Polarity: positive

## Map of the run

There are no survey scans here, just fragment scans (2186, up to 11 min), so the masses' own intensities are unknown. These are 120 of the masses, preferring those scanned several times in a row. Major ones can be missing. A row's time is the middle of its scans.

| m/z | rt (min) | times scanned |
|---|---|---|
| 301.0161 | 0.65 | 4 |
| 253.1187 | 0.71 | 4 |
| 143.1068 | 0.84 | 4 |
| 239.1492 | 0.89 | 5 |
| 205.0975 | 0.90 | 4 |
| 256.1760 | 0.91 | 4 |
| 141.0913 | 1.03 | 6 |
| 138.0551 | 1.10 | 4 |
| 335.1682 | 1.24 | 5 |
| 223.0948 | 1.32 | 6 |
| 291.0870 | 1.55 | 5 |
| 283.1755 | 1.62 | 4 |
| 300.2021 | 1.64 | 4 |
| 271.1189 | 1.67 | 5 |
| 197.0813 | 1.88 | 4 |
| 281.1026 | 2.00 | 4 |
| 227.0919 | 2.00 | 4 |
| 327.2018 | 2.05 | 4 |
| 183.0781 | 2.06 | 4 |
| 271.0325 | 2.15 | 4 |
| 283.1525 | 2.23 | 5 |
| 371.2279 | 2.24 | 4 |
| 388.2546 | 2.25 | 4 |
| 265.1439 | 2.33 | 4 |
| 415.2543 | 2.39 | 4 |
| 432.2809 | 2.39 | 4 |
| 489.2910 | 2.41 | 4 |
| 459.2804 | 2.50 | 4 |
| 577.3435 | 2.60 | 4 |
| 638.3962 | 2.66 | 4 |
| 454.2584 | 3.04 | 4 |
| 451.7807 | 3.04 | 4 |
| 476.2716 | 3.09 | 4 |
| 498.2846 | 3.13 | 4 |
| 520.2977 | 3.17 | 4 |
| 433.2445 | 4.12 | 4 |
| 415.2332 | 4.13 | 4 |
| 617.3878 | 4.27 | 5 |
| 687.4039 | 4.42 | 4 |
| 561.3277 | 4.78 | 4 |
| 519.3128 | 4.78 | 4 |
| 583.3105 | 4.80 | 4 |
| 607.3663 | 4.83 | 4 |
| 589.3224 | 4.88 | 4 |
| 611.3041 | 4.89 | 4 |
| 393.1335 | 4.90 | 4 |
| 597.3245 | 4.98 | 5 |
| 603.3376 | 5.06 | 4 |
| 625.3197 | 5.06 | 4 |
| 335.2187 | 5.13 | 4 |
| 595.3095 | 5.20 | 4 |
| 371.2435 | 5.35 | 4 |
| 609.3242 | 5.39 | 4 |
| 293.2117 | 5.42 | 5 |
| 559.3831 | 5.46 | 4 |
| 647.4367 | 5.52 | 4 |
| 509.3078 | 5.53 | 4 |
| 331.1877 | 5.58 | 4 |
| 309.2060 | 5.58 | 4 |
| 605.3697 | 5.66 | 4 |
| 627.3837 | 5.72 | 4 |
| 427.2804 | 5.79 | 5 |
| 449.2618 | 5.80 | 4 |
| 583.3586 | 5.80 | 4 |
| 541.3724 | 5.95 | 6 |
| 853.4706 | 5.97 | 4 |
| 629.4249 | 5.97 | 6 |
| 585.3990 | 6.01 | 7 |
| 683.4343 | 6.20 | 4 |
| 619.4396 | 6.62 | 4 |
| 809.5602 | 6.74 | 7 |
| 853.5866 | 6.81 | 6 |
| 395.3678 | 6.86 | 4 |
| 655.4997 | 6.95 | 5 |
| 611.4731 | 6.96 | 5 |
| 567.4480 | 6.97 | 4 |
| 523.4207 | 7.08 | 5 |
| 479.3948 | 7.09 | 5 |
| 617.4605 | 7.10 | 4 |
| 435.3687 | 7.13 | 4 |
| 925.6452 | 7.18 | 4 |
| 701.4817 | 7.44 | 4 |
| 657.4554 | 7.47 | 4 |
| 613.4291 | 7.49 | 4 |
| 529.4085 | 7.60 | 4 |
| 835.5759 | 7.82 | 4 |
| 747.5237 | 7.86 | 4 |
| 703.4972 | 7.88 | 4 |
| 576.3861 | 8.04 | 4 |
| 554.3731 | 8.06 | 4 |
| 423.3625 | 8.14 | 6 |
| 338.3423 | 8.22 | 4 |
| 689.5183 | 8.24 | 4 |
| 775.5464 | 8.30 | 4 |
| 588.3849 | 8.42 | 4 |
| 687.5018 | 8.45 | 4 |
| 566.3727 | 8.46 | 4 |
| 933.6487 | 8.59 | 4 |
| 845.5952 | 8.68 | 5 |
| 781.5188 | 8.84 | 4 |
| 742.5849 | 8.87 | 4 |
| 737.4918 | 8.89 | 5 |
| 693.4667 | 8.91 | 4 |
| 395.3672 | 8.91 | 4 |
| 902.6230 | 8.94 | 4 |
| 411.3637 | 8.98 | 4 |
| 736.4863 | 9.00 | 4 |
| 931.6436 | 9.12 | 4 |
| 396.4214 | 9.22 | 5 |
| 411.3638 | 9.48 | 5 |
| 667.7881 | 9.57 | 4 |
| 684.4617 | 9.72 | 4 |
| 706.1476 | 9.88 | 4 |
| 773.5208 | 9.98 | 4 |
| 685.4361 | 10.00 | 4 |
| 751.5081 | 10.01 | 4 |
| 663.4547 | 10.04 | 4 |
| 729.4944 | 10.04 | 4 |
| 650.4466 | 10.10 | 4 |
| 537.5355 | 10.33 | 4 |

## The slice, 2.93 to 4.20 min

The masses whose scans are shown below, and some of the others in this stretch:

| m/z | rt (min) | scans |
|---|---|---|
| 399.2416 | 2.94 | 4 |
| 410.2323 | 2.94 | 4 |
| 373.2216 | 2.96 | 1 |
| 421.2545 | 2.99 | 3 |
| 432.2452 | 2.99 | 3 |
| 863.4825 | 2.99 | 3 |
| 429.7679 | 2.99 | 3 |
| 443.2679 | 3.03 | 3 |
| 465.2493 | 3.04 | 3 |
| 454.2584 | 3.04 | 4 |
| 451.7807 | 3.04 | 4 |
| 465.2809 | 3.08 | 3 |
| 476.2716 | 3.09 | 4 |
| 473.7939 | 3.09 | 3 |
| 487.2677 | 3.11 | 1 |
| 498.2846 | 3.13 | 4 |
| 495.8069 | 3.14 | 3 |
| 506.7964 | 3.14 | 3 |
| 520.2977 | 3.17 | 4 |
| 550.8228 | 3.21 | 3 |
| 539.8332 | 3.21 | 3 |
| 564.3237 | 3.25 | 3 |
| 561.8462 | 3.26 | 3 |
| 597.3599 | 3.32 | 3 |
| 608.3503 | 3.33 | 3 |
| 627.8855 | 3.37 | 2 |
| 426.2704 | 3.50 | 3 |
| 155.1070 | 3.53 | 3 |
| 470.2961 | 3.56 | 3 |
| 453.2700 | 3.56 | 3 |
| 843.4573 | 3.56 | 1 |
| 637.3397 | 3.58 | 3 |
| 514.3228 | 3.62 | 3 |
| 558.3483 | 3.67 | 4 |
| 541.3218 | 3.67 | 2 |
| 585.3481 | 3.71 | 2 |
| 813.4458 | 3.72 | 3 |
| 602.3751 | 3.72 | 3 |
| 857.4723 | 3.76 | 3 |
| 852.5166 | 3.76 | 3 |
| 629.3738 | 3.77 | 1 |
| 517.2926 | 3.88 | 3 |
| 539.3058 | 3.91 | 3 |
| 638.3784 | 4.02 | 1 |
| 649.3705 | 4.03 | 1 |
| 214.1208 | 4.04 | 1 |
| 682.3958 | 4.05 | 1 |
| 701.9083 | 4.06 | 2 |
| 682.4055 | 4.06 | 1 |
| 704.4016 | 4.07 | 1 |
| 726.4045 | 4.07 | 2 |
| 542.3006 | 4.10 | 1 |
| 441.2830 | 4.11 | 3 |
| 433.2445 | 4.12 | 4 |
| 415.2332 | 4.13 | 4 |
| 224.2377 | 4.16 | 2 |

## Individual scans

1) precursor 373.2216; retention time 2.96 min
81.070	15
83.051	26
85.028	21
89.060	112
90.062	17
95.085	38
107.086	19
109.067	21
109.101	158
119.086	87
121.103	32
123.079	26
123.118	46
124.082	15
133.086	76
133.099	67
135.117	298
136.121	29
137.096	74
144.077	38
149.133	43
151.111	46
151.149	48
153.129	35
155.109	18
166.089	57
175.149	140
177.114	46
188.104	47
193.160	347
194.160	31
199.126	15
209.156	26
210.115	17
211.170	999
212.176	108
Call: C19H32O7, [M+H]+: CC1=C(CCC(C)OC2OC(CO)C(O)C(O)C2O)C(C)(C)CC(=O)C1 or an isomer (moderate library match). Alternative with the same formula: 3,5,5-Trimethyl-4-[3-(beta-D-glucopyranosyloxy)butyl]-2-cyclohexene-1-one (CC1=CC(=O)CC(C)(C)C1CCC(C)OC1OC(CO)C(O)C(O)C1O).
Peak assignments:
  211.170 C13H23O2+
  193.160 C13H21O+
  175.149 C13H19+
  151.149 C11H19+
  149.133 C11H17+
  137.096 C9H13O+
  135.117 C10H15+
  123.118 C9H15+
  119.086 C9H11+
  109.101 C8H13+
  107.086 C8H11+
  95.085 C7H11+
  85.028 C4H5O2+
  81.070 C6H9+

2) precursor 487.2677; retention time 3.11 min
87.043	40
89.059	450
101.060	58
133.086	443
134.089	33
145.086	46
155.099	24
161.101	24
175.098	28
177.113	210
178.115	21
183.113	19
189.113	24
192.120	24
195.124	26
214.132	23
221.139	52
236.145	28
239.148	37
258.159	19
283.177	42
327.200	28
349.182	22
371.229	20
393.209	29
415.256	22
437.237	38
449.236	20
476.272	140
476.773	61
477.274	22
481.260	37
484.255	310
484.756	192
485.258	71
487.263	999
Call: By mass alone: 145.086 C7H13O3+, 89.059 C4H9O2+.

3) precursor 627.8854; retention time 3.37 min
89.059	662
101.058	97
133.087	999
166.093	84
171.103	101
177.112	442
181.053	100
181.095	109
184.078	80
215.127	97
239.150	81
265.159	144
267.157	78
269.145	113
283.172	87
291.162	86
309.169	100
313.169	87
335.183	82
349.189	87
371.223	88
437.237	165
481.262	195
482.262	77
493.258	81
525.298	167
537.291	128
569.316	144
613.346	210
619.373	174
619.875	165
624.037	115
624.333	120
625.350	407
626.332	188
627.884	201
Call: Unassigned.

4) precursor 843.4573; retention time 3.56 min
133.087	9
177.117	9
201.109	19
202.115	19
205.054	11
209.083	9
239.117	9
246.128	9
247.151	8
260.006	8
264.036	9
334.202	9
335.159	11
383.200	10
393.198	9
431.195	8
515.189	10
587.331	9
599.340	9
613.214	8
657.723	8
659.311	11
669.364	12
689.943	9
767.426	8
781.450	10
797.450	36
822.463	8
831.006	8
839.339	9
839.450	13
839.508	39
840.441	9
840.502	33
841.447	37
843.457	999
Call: No confident match or formula.

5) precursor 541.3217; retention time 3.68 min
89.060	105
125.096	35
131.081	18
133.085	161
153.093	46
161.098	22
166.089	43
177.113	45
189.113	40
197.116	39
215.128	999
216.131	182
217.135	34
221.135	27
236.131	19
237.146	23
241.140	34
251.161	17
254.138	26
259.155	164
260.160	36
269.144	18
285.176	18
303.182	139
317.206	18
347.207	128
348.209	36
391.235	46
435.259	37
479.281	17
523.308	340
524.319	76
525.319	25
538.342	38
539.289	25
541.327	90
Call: Ion C25H49O12+, likely [M+H]+ of C25H48O12; structure open.
Peak assignments:
  541.327 C25H49O12+ (precursor)
  391.235 C19H35O8+
  347.207 C17H31O7+
  303.182 C15H27O6+
  259.155 C13H23O5+
  215.128 C11H19O4+
  189.113 C9H17O4+
  89.060 C4H9O2+
Possible structures for C25H48O12 [M+H]+ (probability):
  O=C(O)CCCCCCCC(=O)OCCOCCOCCOCCOCCOCCOCCOCCO (in silico) 19%
  something else 81%

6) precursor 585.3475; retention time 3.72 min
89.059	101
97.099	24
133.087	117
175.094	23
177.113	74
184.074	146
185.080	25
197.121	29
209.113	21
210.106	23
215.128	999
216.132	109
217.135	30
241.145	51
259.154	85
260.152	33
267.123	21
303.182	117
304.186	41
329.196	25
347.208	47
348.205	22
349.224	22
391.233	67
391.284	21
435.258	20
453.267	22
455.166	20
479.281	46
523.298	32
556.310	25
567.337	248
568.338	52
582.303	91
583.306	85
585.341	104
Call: Ion C27H53O13+, likely [M+H]+ of C27H52O13; structure open.
Peak assignments:
  567.337 C27H51O12+ (H2O lost)
  391.233 C19H35O8+
  347.208 C17H31O7+
  259.154 C13H23O5+
  215.128 C11H19O4+
  89.059 C4H9O2+
Possible structures for C27H52O13 [M+H]+ (probability):
  O=C(O)CCCCCCCC(=O)OCCOCCOCCOCCOCCOCCOCCOCCOCCO (in silico) 17%
  O=C(CCCCCCCC(=O)OCCOCCOCCOCCOCCO)OCCOCCOCCOCCO (in silico) 4%
  something else 79%

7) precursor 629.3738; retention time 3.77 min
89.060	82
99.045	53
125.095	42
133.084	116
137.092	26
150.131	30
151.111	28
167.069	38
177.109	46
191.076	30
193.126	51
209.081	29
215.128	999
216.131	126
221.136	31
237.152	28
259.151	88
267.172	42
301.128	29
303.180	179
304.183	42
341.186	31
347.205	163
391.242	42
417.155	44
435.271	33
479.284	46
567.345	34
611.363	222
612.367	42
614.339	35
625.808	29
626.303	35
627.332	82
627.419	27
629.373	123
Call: Ion C29H57O14+, likely [M+H]+ of C29H56O14; structure open.
Peak assignments:
  629.373 C29H57O14+ (precursor)
  611.363 C29H55O13+ (H2O lost)
  479.284 C23H43O10+
  347.205 C17H31O7+
  303.180 C15H27O6+
  215.128 C11H19O4+
  125.095 C8H13O+
  99.045 C5H7O2+
  89.060 C4H9O2+
Possible structures for C29H56O14 [M+H]+ (probability):
  O=C(O)CCCCCCCC(=O)OCCOCCOCCOCCOCCOCCOCCOCCOCCOCCO (in silico) 20%
  something else 80%

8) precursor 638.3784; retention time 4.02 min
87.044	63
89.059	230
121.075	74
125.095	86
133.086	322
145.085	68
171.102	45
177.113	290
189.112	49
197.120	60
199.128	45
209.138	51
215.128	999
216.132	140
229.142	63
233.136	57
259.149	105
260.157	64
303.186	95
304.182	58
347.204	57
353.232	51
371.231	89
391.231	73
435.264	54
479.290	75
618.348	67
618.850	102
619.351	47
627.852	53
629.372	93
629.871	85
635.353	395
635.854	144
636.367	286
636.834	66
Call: By mass alone: 87.044 C4H7O2+.

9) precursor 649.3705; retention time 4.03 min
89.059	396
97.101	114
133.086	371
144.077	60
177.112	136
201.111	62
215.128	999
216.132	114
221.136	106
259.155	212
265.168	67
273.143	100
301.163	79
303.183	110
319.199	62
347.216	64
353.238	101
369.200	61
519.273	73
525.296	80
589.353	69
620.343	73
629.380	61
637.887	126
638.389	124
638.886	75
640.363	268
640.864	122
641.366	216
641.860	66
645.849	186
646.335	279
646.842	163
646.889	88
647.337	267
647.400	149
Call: By mass alone: 97.101 C7H13+, 89.059 C4H9O2+.

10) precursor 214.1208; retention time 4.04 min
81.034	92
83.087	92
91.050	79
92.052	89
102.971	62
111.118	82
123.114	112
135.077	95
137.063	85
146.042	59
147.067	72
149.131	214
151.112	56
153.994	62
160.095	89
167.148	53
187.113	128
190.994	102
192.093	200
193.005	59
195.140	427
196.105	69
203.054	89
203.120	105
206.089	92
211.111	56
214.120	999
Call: Ion formula probably C12H17NNaO+. Another ion of the same compound would help confirm this.

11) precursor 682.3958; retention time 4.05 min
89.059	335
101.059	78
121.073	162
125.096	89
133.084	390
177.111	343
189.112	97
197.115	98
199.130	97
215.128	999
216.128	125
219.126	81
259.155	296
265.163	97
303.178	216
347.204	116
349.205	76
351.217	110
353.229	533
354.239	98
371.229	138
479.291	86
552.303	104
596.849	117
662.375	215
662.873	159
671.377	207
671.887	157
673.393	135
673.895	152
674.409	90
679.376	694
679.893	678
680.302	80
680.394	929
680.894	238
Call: By mass alone: 89.059 C4H9O2+.

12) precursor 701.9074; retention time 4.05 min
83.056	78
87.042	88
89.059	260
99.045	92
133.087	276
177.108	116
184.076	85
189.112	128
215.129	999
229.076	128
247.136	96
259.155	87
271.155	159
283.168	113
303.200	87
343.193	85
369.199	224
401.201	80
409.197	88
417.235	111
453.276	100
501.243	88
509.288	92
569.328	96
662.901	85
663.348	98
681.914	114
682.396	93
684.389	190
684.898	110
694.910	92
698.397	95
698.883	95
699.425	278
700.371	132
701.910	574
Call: By mass alone: 99.045 C5H7O2+, 89.059 C4H9O2+.

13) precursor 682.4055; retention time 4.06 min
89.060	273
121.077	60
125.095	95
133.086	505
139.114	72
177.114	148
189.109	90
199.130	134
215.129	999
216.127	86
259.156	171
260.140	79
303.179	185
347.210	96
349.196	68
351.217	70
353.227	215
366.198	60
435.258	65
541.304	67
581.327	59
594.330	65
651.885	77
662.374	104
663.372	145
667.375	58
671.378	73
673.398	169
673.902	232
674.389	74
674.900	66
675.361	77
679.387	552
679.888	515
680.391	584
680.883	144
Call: By mass alone: 121.077 C7H9N2+, 89.060 C4H9O2+.

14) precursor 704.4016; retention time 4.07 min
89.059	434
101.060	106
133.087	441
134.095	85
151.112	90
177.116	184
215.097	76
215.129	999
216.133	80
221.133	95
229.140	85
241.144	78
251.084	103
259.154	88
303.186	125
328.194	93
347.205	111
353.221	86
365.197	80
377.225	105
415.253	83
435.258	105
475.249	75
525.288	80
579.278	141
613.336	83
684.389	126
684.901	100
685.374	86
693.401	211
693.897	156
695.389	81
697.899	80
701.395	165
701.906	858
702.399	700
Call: By mass alone: 151.112 C10H15O+, 89.059 C4H9O2+.

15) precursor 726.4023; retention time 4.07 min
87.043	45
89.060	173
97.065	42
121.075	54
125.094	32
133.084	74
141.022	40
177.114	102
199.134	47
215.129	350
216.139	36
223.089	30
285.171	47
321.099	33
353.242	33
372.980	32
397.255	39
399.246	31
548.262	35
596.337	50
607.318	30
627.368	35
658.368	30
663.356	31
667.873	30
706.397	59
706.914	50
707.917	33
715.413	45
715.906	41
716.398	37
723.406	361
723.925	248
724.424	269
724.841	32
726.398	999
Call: Neutral losses: HF to 706.397. By mass alone: 97.065 C6H9O+, 89.060 C4H9O2+.

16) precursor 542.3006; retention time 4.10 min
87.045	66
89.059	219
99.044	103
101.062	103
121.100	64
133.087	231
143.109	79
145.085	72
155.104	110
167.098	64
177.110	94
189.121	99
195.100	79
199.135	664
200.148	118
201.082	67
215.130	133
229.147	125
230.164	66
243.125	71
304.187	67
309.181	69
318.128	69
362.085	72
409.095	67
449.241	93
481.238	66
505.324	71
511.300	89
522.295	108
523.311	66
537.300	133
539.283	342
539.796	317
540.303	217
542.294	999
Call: Neutral losses: HF to 522.295. By mass alone: 99.044 C5H7O2+.

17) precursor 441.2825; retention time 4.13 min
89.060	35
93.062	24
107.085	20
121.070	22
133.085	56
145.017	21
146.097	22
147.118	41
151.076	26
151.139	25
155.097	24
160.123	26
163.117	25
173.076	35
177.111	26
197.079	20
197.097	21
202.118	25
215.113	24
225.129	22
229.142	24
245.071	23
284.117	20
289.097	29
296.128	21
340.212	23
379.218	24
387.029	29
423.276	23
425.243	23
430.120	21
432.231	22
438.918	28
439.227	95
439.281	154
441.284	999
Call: By mass alone: 151.076 C9H11O2+, 146.097 C10H12N+, 89.060 C4H9O2+.

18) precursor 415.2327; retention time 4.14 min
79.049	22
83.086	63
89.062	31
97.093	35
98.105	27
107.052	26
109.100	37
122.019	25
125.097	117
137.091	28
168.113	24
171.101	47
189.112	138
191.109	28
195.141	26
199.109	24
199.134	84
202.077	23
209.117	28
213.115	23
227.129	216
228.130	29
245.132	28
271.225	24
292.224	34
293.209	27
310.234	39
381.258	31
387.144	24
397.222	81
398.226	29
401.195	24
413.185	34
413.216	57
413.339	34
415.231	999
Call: The ion is C21H35O8+. Another ion of the same compound would help confirm this.

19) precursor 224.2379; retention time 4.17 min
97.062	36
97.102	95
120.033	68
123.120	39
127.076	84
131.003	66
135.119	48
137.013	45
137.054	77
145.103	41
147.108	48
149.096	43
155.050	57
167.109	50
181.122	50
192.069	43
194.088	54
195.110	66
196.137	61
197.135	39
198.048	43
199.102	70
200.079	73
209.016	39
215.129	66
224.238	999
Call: Ion formula probably C15H30N+. This scan alone may not settle the call.

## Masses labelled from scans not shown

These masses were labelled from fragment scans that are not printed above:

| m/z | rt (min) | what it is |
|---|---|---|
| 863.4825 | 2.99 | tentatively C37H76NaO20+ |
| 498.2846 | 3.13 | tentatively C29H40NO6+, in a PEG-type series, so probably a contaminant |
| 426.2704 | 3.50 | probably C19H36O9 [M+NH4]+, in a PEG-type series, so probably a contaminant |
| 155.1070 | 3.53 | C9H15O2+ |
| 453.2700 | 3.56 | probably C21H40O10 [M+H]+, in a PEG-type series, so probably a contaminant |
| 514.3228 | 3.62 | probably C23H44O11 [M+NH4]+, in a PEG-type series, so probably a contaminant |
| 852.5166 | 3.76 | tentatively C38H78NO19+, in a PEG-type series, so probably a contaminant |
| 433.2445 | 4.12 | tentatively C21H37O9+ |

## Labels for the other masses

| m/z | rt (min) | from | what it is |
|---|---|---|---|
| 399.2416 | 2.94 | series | probably an ethoxylated polymer, in a series 44.026 Da apart in neutral mass |
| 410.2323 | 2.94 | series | probably an ethoxylated polymer, in a series 44.026 Da apart in neutral mass |
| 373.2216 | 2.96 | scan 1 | tentatively CC1=C(CCC(C)OC2OC(CO)C(O)C(O)C2O)C(C)(C)CC(=O)C1 or an isomer, C19H32O7 [M+H]+ |
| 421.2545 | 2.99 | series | probably an ethoxylated polymer, in a series 44.026 Da apart in neutral mass |
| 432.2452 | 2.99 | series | probably an ethoxylated polymer, in a series 44.026 Da apart in neutral mass |
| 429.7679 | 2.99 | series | probably an ethoxylated polymer, in a series 44.026 Da apart in neutral mass |
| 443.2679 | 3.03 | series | probably an ethoxylated polymer, in a series 44.026 Da apart in neutral mass |
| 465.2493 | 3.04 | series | probably an ethoxylated polymer, in a series 44.026 Da apart in neutral mass |
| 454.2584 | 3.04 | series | probably an ethoxylated polymer, in a series 44.026 Da apart in neutral mass |
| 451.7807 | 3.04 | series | probably an ethoxylated polymer, in a series 44.026 Da apart in neutral mass |
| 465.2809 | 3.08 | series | probably an ethoxylated polymer, in a series 44.026 Da apart in neutral mass |
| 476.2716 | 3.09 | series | probably an ethoxylated polymer, in a series 44.026 Da apart in neutral mass |
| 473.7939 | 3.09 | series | probably an ethoxylated polymer, in a series 44.026 Da apart in neutral mass |
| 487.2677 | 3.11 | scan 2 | unknown |
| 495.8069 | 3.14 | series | probably an ethoxylated polymer, in a series 44.026 Da apart in neutral mass |
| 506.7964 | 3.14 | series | probably an ethoxylated polymer, in a series 44.026 Da apart in neutral mass |
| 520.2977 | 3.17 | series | probably an ethoxylated polymer, in a series 44.026 Da apart in neutral mass |
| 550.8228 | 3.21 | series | probably an ethoxylated polymer, in a series 44.026 Da apart in neutral mass |
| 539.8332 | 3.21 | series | probably an ethoxylated polymer, in a series 44.026 Da apart in neutral mass |
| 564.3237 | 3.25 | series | probably an ethoxylated polymer, in a series 44.026 Da apart in neutral mass |
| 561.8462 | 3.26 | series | probably an ethoxylated polymer, in a series 44.026 Da apart in neutral mass |
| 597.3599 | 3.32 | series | probably an ethoxylated polymer, in a series 44.026 Da apart in neutral mass |
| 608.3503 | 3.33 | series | probably an ethoxylated polymer, in a series 44.026 Da apart in neutral mass |
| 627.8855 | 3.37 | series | probably an ethoxylated polymer, in a series 44.026 Da apart in neutral mass |
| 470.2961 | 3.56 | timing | probably [M+NH4]+ of the molecule that gives 453.2700 (C21H40O10), in a PEG-type series, so probably a contaminant |
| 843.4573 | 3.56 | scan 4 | unknown |
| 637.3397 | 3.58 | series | probably an ethoxylated polymer, in a series 44.026 Da apart in neutral mass |
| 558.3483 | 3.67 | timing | probably [M+NH4]+ of the molecule that gives 541.3218 (C25H48O12), in a PEG-type series, so probably a contaminant |
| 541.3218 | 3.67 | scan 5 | probably C25H48O12 [M+H]+, in a PEG-type series, so probably a contaminant |
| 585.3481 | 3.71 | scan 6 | probably C27H52O13 [M+H]+, in a PEG-type series, so probably a contaminant |
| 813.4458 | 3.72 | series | probably an ethoxylated polymer, in a series 44.026 Da apart in neutral mass |
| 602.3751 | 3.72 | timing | probably [M+NH4]+ of the molecule that gives 585.3481 (C27H52O13), in a PEG-type series, so probably a contaminant |
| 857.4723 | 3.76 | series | probably an ethoxylated polymer, in a series 44.026 Da apart in neutral mass |
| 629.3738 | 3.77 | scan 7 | probably C29H56O14 [M+H]+, in a PEG-type series, so probably a contaminant |
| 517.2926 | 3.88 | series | probably an ethoxylated polymer, in a series 44.026 Da apart in neutral mass |
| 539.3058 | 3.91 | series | probably an ethoxylated polymer, in a series 44.026 Da apart in neutral mass |
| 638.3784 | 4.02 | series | probably an ethoxylated polymer, in a series 44.026 Da apart in neutral mass |
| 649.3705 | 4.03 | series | probably an ethoxylated polymer, in a series 44.026 Da apart in neutral mass |
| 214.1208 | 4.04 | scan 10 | tentatively C12H17NNaO+ |
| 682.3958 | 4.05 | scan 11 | unknown |
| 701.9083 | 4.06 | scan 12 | unknown |
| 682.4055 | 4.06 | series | probably an ethoxylated polymer, in a series 44.026 Da apart in neutral mass |
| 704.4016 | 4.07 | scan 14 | unknown |
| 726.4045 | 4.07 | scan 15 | unknown |
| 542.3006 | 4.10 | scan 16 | unknown |
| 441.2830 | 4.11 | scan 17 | unknown |
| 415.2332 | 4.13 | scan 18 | probably C21H35O8+ |
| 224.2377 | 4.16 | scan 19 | tentatively C15H30N+ |

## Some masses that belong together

- At 3.56 min, 2 masses probably come from one molecule, C21H40O10, in a PEG-type series, so probably a contaminant: 453.2700 [M+H]+ and 470.2961 [M+NH4]+.
- At 3.67 min, 2 masses probably come from one molecule, C25H48O12, in a PEG-type series, so probably a contaminant: 541.3218 [M+H]+ and 558.3483 [M+NH4]+.
- At 3.71 min, 2 masses probably come from one molecule, C27H52O13, in a PEG-type series, so probably a contaminant: 585.3481 [M+H]+ and 602.3751 [M+NH4]+.